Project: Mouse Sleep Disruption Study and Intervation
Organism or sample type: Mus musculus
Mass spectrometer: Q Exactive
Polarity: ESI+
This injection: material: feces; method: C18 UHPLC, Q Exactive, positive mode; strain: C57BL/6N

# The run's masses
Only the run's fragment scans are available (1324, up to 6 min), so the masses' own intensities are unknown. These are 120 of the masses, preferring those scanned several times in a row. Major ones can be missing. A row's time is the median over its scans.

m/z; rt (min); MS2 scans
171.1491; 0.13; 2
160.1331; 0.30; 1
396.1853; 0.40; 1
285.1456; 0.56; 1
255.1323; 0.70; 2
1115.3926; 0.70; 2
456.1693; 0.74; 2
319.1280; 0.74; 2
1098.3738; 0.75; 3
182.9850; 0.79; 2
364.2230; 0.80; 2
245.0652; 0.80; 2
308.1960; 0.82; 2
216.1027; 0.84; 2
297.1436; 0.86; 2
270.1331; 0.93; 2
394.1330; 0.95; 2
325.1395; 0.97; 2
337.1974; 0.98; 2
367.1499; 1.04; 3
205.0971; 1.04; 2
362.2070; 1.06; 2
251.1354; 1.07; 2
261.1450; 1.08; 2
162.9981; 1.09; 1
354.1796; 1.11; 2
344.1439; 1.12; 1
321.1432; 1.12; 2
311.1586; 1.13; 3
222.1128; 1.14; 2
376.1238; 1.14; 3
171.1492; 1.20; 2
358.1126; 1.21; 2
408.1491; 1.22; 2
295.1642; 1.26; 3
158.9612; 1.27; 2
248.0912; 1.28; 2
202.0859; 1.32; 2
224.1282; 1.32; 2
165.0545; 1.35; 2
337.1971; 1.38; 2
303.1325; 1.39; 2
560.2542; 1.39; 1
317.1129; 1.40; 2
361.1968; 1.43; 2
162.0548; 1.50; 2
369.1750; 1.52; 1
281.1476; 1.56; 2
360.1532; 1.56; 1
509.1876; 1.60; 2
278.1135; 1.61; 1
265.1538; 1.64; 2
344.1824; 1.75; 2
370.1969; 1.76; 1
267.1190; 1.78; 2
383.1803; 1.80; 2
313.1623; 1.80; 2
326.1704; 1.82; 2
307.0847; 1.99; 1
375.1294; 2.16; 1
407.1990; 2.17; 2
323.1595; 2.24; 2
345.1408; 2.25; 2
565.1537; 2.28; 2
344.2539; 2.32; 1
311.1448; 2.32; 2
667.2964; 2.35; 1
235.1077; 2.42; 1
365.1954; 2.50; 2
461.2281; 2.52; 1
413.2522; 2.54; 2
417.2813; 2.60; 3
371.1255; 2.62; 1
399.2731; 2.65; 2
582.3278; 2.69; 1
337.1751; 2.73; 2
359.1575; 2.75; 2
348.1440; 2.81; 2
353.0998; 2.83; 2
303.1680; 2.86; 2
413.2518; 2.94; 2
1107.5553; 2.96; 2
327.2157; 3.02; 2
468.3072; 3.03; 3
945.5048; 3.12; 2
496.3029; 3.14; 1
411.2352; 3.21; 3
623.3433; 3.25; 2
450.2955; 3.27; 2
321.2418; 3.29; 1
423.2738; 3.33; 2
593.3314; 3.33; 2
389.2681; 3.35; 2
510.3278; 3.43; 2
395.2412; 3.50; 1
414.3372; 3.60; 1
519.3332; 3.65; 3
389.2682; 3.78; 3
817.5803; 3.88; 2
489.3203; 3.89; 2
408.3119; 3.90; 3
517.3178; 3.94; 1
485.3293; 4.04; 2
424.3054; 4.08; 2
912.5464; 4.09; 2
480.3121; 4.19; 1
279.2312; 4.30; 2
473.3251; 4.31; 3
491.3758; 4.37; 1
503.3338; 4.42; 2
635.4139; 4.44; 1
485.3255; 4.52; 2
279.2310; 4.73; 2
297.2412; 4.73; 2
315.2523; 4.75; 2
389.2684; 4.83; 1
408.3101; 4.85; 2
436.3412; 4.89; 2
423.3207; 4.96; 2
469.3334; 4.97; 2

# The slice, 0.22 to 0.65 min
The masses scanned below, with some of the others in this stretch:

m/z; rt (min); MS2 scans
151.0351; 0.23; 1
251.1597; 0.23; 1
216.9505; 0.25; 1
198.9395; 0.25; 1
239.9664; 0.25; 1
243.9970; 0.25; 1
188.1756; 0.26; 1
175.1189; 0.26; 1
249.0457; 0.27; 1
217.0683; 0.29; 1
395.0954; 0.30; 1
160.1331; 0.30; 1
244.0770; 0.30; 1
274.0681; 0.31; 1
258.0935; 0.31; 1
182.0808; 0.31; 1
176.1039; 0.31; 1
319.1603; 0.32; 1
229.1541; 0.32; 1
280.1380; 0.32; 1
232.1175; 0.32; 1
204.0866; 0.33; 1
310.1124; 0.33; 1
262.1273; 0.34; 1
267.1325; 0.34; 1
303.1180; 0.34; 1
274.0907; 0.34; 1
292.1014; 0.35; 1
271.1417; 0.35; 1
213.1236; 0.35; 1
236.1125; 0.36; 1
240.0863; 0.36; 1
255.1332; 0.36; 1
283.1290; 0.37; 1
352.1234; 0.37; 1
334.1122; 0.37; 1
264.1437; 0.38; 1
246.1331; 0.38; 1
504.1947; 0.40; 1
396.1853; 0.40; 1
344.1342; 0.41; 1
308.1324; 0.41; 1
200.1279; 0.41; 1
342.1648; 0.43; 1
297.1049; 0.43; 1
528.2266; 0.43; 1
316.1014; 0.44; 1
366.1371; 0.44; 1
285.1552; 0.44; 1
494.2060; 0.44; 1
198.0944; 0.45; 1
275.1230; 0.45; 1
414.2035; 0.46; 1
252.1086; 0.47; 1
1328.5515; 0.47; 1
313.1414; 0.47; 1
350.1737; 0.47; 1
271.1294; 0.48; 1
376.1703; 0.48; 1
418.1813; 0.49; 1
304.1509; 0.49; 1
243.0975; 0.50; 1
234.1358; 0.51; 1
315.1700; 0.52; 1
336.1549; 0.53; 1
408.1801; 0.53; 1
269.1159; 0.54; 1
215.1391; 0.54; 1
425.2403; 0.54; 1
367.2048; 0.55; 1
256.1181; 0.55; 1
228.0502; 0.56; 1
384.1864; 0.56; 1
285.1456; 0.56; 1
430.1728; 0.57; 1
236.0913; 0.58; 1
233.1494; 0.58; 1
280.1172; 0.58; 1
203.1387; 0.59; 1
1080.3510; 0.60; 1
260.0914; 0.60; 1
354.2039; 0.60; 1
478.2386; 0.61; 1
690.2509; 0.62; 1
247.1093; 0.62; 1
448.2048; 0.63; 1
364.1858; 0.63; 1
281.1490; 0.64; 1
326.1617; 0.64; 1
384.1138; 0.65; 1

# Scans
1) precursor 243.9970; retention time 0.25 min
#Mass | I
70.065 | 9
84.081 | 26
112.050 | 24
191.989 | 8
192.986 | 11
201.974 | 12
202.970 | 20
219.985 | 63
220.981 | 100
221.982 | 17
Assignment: Likely iron adduct ion: FeC7H12N2O2S+. Confidence 0.58.

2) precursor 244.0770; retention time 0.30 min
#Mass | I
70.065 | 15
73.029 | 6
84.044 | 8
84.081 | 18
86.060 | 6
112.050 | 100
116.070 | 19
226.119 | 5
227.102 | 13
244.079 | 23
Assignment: C8H15NNaO6+; most likely C8H15NO6 as [M+Na]+. No structure assigned. Confidence 0.84.
Chance of each structure for C8H15NO6 [M+Na]+: N-acetylglucosamine, CC(=O)NC1C(O)OC(CO)C(O)C1O: 25%; CN(C=O)C1C(O)OC(CO)C(O)C1O: 14%; N-Acetyl-D-Mannosamine, CC(=O)NC(C=O)C(O)C(O)C(O)CO: 9%; something else: 52%
Assigned peaks: 70.065: C4H8N+; 73.029: C3H5O2+; 84.044: C4H6NO+; 84.081: C5H10N+; 86.060: C4H8NO+; 116.070: C5H10NO2+; 244.079: C8H15NNaO6+ (precursor)

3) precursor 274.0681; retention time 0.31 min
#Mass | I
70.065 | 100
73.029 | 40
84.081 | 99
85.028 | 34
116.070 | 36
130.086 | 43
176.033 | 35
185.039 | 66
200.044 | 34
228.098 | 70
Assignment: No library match. No formula scored well. Small ions: 116.070 C5H10NO2+, 85.028 C4H5O2+, 84.081 C5H10N+, 73.029 C3H5O2+, 70.065 C4H8N+.

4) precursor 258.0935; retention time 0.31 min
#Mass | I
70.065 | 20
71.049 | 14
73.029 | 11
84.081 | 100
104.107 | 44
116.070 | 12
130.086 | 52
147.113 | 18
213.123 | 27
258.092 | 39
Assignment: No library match. No formula scored well. Small ions: 116.070 C5H10NO2+, 104.107 C5H14NO+, 84.081 C5H10N+, 73.029 C3H5O2+, 70.065 C4H8N+.

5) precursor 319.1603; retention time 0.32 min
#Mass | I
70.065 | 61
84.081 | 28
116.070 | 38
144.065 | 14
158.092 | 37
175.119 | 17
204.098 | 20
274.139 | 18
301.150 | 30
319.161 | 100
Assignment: C12H23N4O6+; most likely C12H22N4O6 as [M+H]+. No structure assigned. Confidence 0.74.
Assigned peaks: 70.065: C4H8N+; 84.081: C5H10N+; 116.070: C5H10NO2+; 144.065: C6H10NO3+; 158.092: C6H12N3O2+; 175.119: C6H15N4O2+; 204.098: C7H14N3O4+; 274.139: C11H20N3O5+ (loss of CH3NO); 301.150: C12H21N4O5+ (loss of H2O); 319.161: C12H23N4O6+ (precursor)

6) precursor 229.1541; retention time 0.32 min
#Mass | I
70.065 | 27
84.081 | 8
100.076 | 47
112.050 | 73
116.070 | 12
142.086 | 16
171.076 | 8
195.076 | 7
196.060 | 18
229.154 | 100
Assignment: The ion is C11H21N2O3+. Confidence 0.99.
Chance of each structure: C[N+](C)(C)CCC(=O)N1CCCC1C(=O)O as [M]+ (in silico): 15%; Tmap, CC(C(=O)N1CCCC1C(=O)[O-])[N+](C)(C)C as [M]+: 4%; something else: 81%
Assigned peaks: 70.065: C4H8N+; 84.081: C5H10N+; 100.076: C5H10NO+; 116.070: C5H10NO2+; 142.086: C7H12NO2+ (loss of C4H9NO); 171.076: C7H11N2O3+ (loss of C4H10); 229.154: C11H21N2O3+ (precursor)

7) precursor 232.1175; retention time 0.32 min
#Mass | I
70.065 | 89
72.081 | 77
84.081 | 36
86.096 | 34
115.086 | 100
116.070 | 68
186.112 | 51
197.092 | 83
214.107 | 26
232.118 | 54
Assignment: C10H18NO5+; most likely C10H17NO5 as [M+H]+. No structure assigned. Confidence 0.80.
Assigned peaks: 70.065: C4H8N+; 72.081: C4H10N+; 84.081: C5H10N+; 86.096: C5H12N+; 116.070: C5H10NO2+; 186.112: C9H16NO3+ (loss of CH2O2); 214.107: C10H16NO4+ (loss of H2O); 232.118: C10H18NO5+ (precursor)

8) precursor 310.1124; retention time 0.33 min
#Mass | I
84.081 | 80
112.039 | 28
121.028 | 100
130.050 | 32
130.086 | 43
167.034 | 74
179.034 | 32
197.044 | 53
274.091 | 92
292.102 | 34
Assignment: Tentatively N-acetylneuraminate, CC(=O)NC1C(O)CC(O)(C(=O)O)OC1C(O)C(O)CO (C11H19NO9, [M+H]+). Confidence 0.66. Likely class: Organooxygen compounds.
Chance of each structure for C11H19NO9 [M+H]+: N-acetylneuraminate, CC(=O)NC1C(O)CC(O)(C(=O)O)OC1C(O)C(O)CO: 66%; Aceneuramic acid, CC(=O)NC(C(O)CC(=O)C(=O)O)C(O)C(O)C(O)CO: 6%; something else: 28%
Assigned peaks: 84.081: C5H10N+; 112.039: C5H6NO2+; 121.028: C7H5O2+; 130.050: C5H8NO3+; 130.086: C6H12NO2+; 167.034: C8H7O4+; 179.034: C9H7O4+; 197.044: C9H9O5+; 274.091: C11H16NO7+ (loss of 2 H2O); 292.102: C11H18NO8+ (loss of H2O)

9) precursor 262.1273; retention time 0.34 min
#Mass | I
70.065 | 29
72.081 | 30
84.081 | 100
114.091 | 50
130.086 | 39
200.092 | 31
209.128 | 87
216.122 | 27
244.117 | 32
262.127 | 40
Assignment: The ion is C11H20NO6+. Confidence 0.97. Likely class: Carboxylic acids and derivatives. A better scan would help confirm this.
Assigned peaks: 70.065: C4H8N+; 72.081: C4H10N+; 84.081: C5H10N+; 114.091: C6H12NO+; 130.086: C6H12NO2+; 200.092: C9H14NO4+ (loss of C2H6O2); 216.122: C10H18NO4+ (loss of CH2O2); 244.117: C11H18NO5+ (loss of H2O); 262.127: C11H20NO6+ (precursor)

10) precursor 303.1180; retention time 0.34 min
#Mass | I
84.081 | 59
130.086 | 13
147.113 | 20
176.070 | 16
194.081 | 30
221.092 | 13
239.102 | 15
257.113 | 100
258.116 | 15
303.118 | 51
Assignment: C12H19N2O7+; most likely C12H18N2O7 as [M+H]+. No structure assigned. Confidence 0.82.
Assigned peaks: 84.081: C5H10N+; 130.086: C6H12NO2+; 147.113: C6H15N2O2+; 176.070: C10H10NO2+; 194.081: C10H12NO3+; 221.092: C11H13N2O3+; 239.102: C11H15N2O4+ (loss of CH2O2 + H2O); 257.113: C11H17N2O5+ (loss of CH2O2); 303.118: C12H19N2O7+ (precursor)

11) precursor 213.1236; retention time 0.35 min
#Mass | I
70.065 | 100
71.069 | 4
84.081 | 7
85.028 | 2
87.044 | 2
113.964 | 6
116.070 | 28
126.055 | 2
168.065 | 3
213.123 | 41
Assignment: The ion is C10H17N2O3+. Confidence 1.00. Likely class: Carboxylic acids and derivatives.
Assigned peaks: 70.065: C4H8N+; 84.081: C5H10N+; 116.070: C5H10NO2+ (loss of C5H7NO); 213.123: C10H17N2O3+ (precursor)

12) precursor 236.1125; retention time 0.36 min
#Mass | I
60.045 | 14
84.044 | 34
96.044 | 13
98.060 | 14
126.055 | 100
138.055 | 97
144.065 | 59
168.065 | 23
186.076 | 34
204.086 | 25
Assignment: Likely Methyl 2-acetamido-2-deoxy-glucopyranoside, COC1OC(CO)C(O)C(O)C1NC(C)=O or a close isomer (C9H17NO6, [M+H]+). Confidence 0.84. Likely class: Organooxygen compounds.
Chance of each structure for C9H17NO6 [M+H]+: Methyl 2-acetamido-2-deoxy-glucopyranoside, COC1OC(CO)C(O)C(O)C1NC(C)=O: 30%; COC1OC(CO)C(O)C(NC(C)=O)C1O: 4%; COC1OC(C(O)CO)C(O)C1NC(C)=O: 3%; something else: 63%
Assigned peaks: 60.045: C2H6NO+; 84.044: C4H6NO+; 96.044: C5H6NO+; 98.060: C5H8NO+; 126.055: C6H8NO2+; 138.055: C7H8NO2+; 144.065: C6H10NO3+ (loss of C3H8O3); 168.065: C8H10NO3+; 186.076: C8H12NO4+; 204.086: C8H14NO5+ (loss of CH4O)

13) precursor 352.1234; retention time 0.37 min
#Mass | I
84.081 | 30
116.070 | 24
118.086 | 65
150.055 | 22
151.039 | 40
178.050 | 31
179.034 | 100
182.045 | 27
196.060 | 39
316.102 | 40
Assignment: The ion is C13H22NO10+. Confidence 0.99.
Assigned peaks: 84.081: C5H10N+; 116.070: C5H10NO2+; 118.086: C5H12NO2+; 150.055: C8H8NO2+; 151.039: C8H7O3+; 178.050: C9H8NO3+; 179.034: C9H7O4+; 182.045: C8H8NO4+; 316.102: C13H18NO8+ (loss of 2 H2O)

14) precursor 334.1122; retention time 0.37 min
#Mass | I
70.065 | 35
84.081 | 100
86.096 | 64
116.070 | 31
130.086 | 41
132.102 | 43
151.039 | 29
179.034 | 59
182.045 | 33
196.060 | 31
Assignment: The ion is C13H20NO9+. Confidence 0.98.
Assigned peaks: 70.065: C4H8N+; 84.081: C5H10N+; 86.096: C5H12N+; 116.070: C5H10NO2+; 130.086: C6H12NO2+; 132.102: C6H14NO2+; 151.039: C8H7O3+; 179.034: C9H7O4+; 182.045: C8H8NO4+; 196.060: C9H10NO4+

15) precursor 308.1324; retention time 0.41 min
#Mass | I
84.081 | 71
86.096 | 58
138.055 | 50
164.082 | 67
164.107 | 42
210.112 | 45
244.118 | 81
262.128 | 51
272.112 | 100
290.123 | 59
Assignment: Ion formula probably C12H22NO8+. A better scan would help confirm this. Confidence 0.70.
Chance of each structure for C12H21NO8 [M+H]+: COC1OC(CO)C(O)C(OC(C)C(=O)O)C1NC(C)=O: 30%; something else: 70%
Assigned peaks: 84.081: C5H10N+; 86.096: C5H12N+; 138.055: C7H8NO2+; 164.107: C10H14NO+; 210.112: C11H16NO3+; 244.118: C11H18NO5+ (loss of CH2O2 + H2O); 262.128: C11H20NO6+ (loss of CH2O2); 272.112: C12H18NO6+ (loss of 2 H2O); 290.123: C12H20NO7+ (loss of H2O)

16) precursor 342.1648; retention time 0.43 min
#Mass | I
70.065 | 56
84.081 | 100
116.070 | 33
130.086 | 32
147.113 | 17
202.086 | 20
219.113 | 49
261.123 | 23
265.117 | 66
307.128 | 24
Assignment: Likely metal adduct ion. Confidence 0.58.

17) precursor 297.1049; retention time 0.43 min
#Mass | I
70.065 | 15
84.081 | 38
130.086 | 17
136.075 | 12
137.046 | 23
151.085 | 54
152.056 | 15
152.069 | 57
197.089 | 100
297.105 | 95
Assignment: C11H18N2NaO6+; most likely C11H18N2O6 as [M+Na]+. No structure assigned. Confidence 0.90.
Chance of each structure for C11H18N2O6 [M+Na]+: CC(=O)NCCCC(NC(=O)CCC(=O)O)C(=O)O (in silico): 12%; something else: 88%
Assigned peaks: 70.065: C4H8N+; 84.081: C5H10N+; 130.086: C6H12NO2+; 136.075: C8H10NO+; 151.085: C6H12N2NaO+; 152.056: C4H10NO5+; 152.069: C6H11NNaO2+; 197.089: C7H14N2NaO3+; 297.105: C11H18N2NaO6+ (precursor)

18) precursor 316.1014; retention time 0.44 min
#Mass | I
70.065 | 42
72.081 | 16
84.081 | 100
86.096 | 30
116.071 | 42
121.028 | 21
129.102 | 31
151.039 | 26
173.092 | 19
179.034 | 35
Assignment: Ion formula probably C12H15N5NaO4+. Another ion of the same compound would help confirm this. Confidence 0.57.
Assigned peaks: 70.065: C4H8N+; 72.081: C4H10N+; 84.081: C5H10N+; 86.096: C5H12N+; 116.071: C5H10NO2+; 121.028: C7H5O2+; 129.102: C6H13N2O+; 151.039: C8H7O3+; 173.092: C7H13N2O3+

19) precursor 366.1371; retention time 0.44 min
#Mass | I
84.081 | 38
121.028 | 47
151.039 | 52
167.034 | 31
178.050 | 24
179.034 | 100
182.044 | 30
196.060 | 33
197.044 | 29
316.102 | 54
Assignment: [M+H]+ of C14H23NO10; a weak lead is N-acetyl-9-O-acetyl-2-O-methyl-alpha-neuraminic acid, COC1(C(=O)O)CC(O)C(NC(C)=O)C(C(O)C(O)COC(C)=O)O1 or something close to it. Confidence 0.51.
Chance of each structure for C14H23NO10 [M+H]+: N-acetyl-9-O-acetyl-2-O-methyl-alpha-neuraminic acid, COC1(C(=O)O)CC(O)C(NC(C)=O)C(C(O)C(O)COC(C)=O)O1: 35%; COC(COC(C)=O)C(O)C1OC(O)(C(=O)O)CC(O)C1NC(C)=O: 7%; COC1(C(=O)O)CC(OC(C)=O)C(NC(C)=O)C(C(O)C(O)CO)O1: 5%; COC(CO)C(O)C1OC(O)(C(=O)O)CC(OC(C)=O)C1NC(C)=O: 3%; something else: 50%
Assigned peaks: 84.081: C5H10N+; 121.028: C7H5O2+; 151.039: C8H7O3+; 167.034: C8H7O4+; 178.050: C9H8NO3+; 179.034: C9H7O4+; 182.044: C8H8NO4+; 196.060: C9H10NO4+; 197.044: C9H9O5+; 316.102: C13H18NO8+

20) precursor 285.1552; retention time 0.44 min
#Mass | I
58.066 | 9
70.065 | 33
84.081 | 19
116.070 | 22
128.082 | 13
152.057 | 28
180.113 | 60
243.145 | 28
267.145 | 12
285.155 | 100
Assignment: C12H21N4O4+; most likely C12H20N4O4 as [M+H]+. No structure assigned. Confidence 0.93.
Assigned peaks: 58.066: C3H8N+; 70.065: C4H8N+; 84.081: C5H10N+; 116.070: C5H10NO2+; 128.082: C5H10N3O+; 180.113: C9H14N3O+; 243.145: C10H19N4O3+ (loss of C2H2O); 267.145: C12H19N4O3+ (loss of H2O); 285.155: C12H21N4O4+ (precursor)

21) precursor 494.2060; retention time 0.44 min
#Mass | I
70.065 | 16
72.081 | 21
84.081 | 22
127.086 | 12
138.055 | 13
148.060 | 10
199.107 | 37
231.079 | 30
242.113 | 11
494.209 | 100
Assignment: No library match. No formula scored well. Small ions: 84.081 C5H10N+, 72.081 C4H10N+, 70.065 C4H8N+.

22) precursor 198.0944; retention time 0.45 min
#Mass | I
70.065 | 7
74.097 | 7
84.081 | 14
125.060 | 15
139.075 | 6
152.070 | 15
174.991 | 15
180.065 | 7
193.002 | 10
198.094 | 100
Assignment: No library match. No formula scored well. Small ions: 84.081 C5H10N+, 74.097 C4H12N+, 70.065 C4H8N+.

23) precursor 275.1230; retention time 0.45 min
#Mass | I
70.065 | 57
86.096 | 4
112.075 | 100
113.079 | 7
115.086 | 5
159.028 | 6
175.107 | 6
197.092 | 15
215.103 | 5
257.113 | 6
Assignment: Elutes with scan 17, and together they fit one molecule, C11H18N2O6, as [M+Na]+ there and [M+H]+ here. The ion is then C11H19N2O6+.
Assigned peaks: 70.065: C4H8N+; 86.096: C5H12N+; 112.075: C6H10NO+; 115.086: C5H11N2O+; 175.107: C7H15N2O3+; 197.092: C9H13N2O3+ (loss of C2H6O3); 215.103: C9H15N2O4+ (loss of C2H4O2); 257.113: C11H17N2O5+ (loss of H2O)

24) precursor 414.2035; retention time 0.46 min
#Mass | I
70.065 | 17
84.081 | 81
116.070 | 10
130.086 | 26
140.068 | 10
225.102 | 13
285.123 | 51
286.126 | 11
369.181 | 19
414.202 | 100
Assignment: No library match. No formula scored well. Neutral losses: CH3NO to 369.181. Small ions: 116.070 C5H10NO2+, 84.081 C5H10N+, 70.065 C4H8N+.

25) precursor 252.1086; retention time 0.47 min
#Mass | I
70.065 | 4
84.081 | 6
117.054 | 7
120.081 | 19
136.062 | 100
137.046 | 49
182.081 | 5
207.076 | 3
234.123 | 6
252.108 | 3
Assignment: Tentatively Deoxyadenosine, Nc1ncnc2c1ncn2C1CC(O)C(CO)O1 (C10H13N5O3, [M+H]+). Confidence 0.57.
Chance of each structure for C10H13N5O3 [M+H]+: Deoxyadenosine, Nc1ncnc2c1ncn2C1CC(O)C(CO)O1: 57%; 5'-deoxyadenosine, CC1OC(n2cnc3c(N)ncnc32)C(O)C1O: 4%; cordycepin, Nc1ncnc2c1ncn2C1OC(CO)CC1O: 4%; something else: 35%
Assigned peaks: 84.081: C5H10N+; 117.054: C5H9O3+; 120.081: C8H10N+; 136.062: C5H6N5+; 137.046: C5H5N4O+; 252.108: C10H14N5O3+ (precursor)

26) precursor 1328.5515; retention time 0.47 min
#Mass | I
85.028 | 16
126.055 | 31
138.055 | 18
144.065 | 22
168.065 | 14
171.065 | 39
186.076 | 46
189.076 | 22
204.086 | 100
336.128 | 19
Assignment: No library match. No formula scored well. Small ions: 144.065 C6H10NO3+, 85.028 C4H5O2+.

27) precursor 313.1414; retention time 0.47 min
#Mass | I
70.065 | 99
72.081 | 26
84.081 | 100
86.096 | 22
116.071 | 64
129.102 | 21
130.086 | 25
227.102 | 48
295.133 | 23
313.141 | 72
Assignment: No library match. No formula scored well. Small ions: 116.071 C5H10NO2+, 86.096 C5H12N+, 84.081 C5H10N+, 72.081 C4H10N+, 70.065 C4H8N+.

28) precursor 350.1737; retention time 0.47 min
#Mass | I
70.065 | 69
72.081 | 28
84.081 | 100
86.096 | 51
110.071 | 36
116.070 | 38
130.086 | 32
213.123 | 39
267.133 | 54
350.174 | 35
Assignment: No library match. Ranked ion formulas (unconfirmed): C14H28N3O5S+, score 0.08. Small ions: 116.070 C5H10NO2+, 86.096 C5H12N+, 84.081 C5H10N+, 72.081 C4H10N+, 70.065 C4H8N+.

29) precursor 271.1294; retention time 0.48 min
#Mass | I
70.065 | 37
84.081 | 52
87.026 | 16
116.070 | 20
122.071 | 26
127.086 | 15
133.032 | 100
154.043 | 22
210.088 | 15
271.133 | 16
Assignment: Ion formula probably C12H19N2O5+. Another ion of the same compound would help confirm this.

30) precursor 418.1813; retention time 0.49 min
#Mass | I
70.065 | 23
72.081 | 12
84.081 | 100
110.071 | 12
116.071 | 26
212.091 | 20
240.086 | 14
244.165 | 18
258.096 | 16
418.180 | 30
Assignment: C17H28N3O9+; most likely C17H27N3O9 as [M+H]+. No structure assigned. Confidence 0.97. Likely class: Carboxylic acids and derivatives.
Assigned peaks: 70.065: C4H8N+; 72.081: C4H10N+; 84.081: C5H10N+; 110.071: C5H8N3+; 116.071: C5H10NO2+; 212.091: C10H14NO4+; 240.086: C11H14NO5+; 244.165: C11H22N3O3+; 258.096: C11H16NO6+; 418.180: C17H28N3O9+ (precursor)

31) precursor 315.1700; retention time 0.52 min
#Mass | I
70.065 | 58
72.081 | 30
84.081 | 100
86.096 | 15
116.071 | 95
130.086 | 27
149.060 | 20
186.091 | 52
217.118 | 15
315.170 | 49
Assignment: Ion formula probably C18H23N2O3+. This spectrum alone may not be enough to confirm it. Confidence 0.62.
Assigned peaks: 70.065: C4H8N+; 72.081: C4H10N+; 84.081: C5H10N+; 86.096: C5H12N+; 116.071: C5H10NO2+; 130.086: C6H12NO2+; 149.060: C9H9O2+; 186.091: C12H12NO+; 315.170: C18H23N2O3+ (precursor)

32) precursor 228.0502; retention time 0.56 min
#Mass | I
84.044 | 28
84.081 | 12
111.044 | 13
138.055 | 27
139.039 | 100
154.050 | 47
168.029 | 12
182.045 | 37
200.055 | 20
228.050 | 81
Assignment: The ion is C9H10NO6+. Confidence 0.99. Likely class: Carboxylic acids and derivatives.
Assigned peaks: 84.044: C4H6NO+; 111.044: C6H7O2+; 138.055: C7H8NO2+ (loss of C2H2O4); 139.039: C7H7O3+ (loss of C2H3NO3); 154.050: C7H8NO3+ (loss of C2H2O3); 168.029: C7H6NO4+ (loss of C2H4O2); 182.045: C8H8NO4+ (loss of CH2O2); 200.055: C8H10NO5+ (loss of CO); 228.050: C9H10NO6+ (precursor)

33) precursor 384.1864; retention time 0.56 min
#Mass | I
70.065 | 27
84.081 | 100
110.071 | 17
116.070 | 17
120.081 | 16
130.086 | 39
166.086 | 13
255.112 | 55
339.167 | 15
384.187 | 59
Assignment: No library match. No formula scored well. Neutral losses: CH3NO to 339.167. Small ions: 120.081 C8H10N+, 116.070 C5H10NO2+, 84.081 C5H10N+, 70.065 C4H8N+.

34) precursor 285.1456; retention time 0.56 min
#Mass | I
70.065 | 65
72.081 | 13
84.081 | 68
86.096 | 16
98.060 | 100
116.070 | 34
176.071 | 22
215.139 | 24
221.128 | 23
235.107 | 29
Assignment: The ion is C13H21N2O5+. Confidence 0.97. Likely class: Carboxylic acids and derivatives.
Assigned peaks: 70.065: C4H8N+; 72.081: C4H10N+; 84.081: C5H10N+; 86.096: C5H12N+; 98.060: C5H8NO+; 116.070: C5H10NO2+; 176.071: C10H10NO2+; 215.139: C10H19N2O3+ (loss of C3H2O2); 221.128: C12H17N2O2+ (loss of CH2O2 + H2O); 235.107: C12H15N2O3+

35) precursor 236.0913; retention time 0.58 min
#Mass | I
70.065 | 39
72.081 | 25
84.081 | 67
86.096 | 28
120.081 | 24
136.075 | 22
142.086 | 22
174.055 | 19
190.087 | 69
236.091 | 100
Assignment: C12H14NO4+; most likely C12H13NO4 as [M+H]+. No structure assigned. Confidence 0.79.
Assigned peaks: 70.065: C4H8N+; 72.081: C4H10N+; 84.081: C5H10N+; 120.081: C8H10N+; 136.075: C8H10NO+; 174.055: C10H8NO2+ (loss of C2H6O2); 190.087: C11H12NO2+ (loss of CH2O2); 236.091: C12H14NO4+ (precursor)

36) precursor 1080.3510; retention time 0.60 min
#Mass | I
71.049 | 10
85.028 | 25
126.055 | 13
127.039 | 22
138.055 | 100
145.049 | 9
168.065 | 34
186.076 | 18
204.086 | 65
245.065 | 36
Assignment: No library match. No formula scored well. Small ions: 85.028 C4H5O2+.

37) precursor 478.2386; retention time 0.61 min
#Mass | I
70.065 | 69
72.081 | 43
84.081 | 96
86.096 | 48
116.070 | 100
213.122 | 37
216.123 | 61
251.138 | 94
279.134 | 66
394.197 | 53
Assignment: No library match. No formula scored well. Small ions: 116.070 C5H10NO2+, 86.096 C5H12N+, 84.081 C5H10N+, 72.081 C4H10N+, 70.065 C4H8N+.

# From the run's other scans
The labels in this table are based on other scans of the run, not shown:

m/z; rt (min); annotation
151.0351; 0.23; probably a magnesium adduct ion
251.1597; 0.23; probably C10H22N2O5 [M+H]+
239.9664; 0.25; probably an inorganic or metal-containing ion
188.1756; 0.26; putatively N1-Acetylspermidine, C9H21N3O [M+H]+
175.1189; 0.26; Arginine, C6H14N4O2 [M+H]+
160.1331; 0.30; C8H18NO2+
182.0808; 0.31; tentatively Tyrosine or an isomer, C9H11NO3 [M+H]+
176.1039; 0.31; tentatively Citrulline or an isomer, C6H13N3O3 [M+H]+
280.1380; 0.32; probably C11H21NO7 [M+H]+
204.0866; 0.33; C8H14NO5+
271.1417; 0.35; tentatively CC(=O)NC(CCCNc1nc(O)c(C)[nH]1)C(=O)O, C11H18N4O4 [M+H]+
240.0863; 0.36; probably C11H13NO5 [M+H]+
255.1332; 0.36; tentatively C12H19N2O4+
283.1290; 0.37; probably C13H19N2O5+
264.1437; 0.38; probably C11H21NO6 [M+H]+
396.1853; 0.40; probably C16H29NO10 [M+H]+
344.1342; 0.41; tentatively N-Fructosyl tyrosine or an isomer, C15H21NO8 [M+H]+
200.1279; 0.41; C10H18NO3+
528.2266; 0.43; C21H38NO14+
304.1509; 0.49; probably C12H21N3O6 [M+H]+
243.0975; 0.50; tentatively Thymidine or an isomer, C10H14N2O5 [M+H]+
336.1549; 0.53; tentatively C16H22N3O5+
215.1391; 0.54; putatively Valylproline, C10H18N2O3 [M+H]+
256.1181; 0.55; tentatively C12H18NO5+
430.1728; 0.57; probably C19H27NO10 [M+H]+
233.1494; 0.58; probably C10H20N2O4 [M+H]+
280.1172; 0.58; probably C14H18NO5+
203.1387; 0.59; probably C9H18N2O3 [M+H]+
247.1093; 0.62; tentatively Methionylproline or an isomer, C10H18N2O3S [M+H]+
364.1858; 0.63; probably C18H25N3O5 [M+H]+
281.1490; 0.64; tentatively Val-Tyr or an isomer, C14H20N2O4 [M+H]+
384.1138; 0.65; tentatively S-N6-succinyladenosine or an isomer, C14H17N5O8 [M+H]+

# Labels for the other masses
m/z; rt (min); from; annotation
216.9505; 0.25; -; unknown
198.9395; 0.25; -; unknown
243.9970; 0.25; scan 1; probably an iron adduct ion
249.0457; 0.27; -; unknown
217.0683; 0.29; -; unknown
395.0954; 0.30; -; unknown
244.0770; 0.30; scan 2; probably C8H15NO6 [M+Na]+
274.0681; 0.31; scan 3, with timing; probably [M+K]+ of the molecule that gives 236.1125 (likely Methyl 2-acetamido-2-deoxy-glucopyranoside or an isomer)
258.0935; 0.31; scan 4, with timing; probably [M+Na]+ of the molecule that gives 236.1125 (likely Methyl 2-acetamido-2-deoxy-glucopyranoside or an isomer)
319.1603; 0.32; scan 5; probably C12H22N4O6 [M+H]+
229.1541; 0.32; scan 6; C11H21N2O3+
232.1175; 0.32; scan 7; probably C10H17NO5 [M+H]+
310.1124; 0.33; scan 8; tentatively N-acetylneuraminate, C11H19NO9 [M+H]+
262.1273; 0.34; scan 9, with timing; probably [M+H-H2O]+ of the molecule that gives 280.1380 (C11H21NO7)
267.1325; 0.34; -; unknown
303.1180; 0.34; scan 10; probably C12H18N2O7 [M+H]+
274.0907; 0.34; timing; probably [M+H-2H2O]+ of the molecule that gives 310.1124 (tentatively N-acetylneuraminate)
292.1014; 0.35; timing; probably [M+H-H2O]+ of the molecule that gives 310.1124 (tentatively N-acetylneuraminate)
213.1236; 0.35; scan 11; C10H17N2O3+
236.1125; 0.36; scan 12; likely Methyl 2-acetamido-2-deoxy-glucopyranoside or an isomer, C9H17NO6 [M+H]+
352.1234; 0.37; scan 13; C13H22NO10+
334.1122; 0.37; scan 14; C13H20NO9+
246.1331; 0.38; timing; probably [M+H-H2O]+ of the molecule that gives 264.1437 (C11H21NO6)
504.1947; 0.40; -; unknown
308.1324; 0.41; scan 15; tentatively C12H22NO8+
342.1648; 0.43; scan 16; probably a metal adduct ion
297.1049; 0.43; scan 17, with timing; probably [M+Na]+ of the molecule that gives 275.1230 (C11H18N2O6)
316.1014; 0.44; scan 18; tentatively C12H15N5NaO4+
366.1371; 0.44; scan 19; tentatively N-acetyl-9-O-acetyl-2-O-methyl-alpha-neuraminic acid or an isomer, C14H23NO10 [M+H]+
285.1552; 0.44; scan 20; probably C12H20N4O4 [M+H]+
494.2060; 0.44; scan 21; unknown
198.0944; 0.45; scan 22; unknown
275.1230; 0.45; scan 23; probably C11H18N2O6 [M+H]+
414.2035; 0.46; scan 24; unknown
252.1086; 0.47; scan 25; tentatively Deoxyadenosine, C10H13N5O3 [M+H]+
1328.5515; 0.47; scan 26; unknown
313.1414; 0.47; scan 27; unknown
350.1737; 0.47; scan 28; unknown
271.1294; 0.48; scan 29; tentatively C12H19N2O5+
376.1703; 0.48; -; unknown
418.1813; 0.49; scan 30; probably C17H27N3O9 [M+H]+
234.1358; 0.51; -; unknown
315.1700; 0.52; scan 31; tentatively C18H23N2O3+
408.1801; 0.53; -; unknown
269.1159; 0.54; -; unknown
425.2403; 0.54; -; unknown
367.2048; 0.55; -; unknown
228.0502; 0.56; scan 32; C9H10NO6+
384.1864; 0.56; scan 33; unknown
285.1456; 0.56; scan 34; C13H21N2O5+
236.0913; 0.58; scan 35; probably C12H13NO4 [M+H]+
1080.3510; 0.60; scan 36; unknown
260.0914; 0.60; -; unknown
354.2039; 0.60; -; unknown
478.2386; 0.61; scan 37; unknown
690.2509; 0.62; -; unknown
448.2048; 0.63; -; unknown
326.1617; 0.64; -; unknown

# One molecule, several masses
- At 0.32 min, 2 masses probably come from one molecule, C11H21NO7: 280.1380 [M+H]+ and 262.1273 [M+H-H2O]+.
- At 0.33 min, 3 masses probably come from one molecule, tentatively N-acetylneuraminate (C11H19NO9): 310.1124 [M+H]+, 292.1014 [M+H-H2O]+ and 274.0907 [M+H-2H2O]+.
- At 0.36 min, 3 masses probably come from one molecule, likely Methyl 2-acetamido-2-deoxy-glucopyranoside or an isomer (C9H17NO6): 236.1125 [M+H]+, 258.0935 [M+Na]+ and 274.0681 [M+K]+.
- At 0.38 min, 2 masses probably come from one molecule, C11H21NO6: 264.1437 [M+H]+ and 246.1331 [M+H-H2O]+.
- At 0.45 min, 2 masses probably come from one molecule, C11H18N2O6: 275.1230 [M+H]+ and 297.1049 [M+Na]+.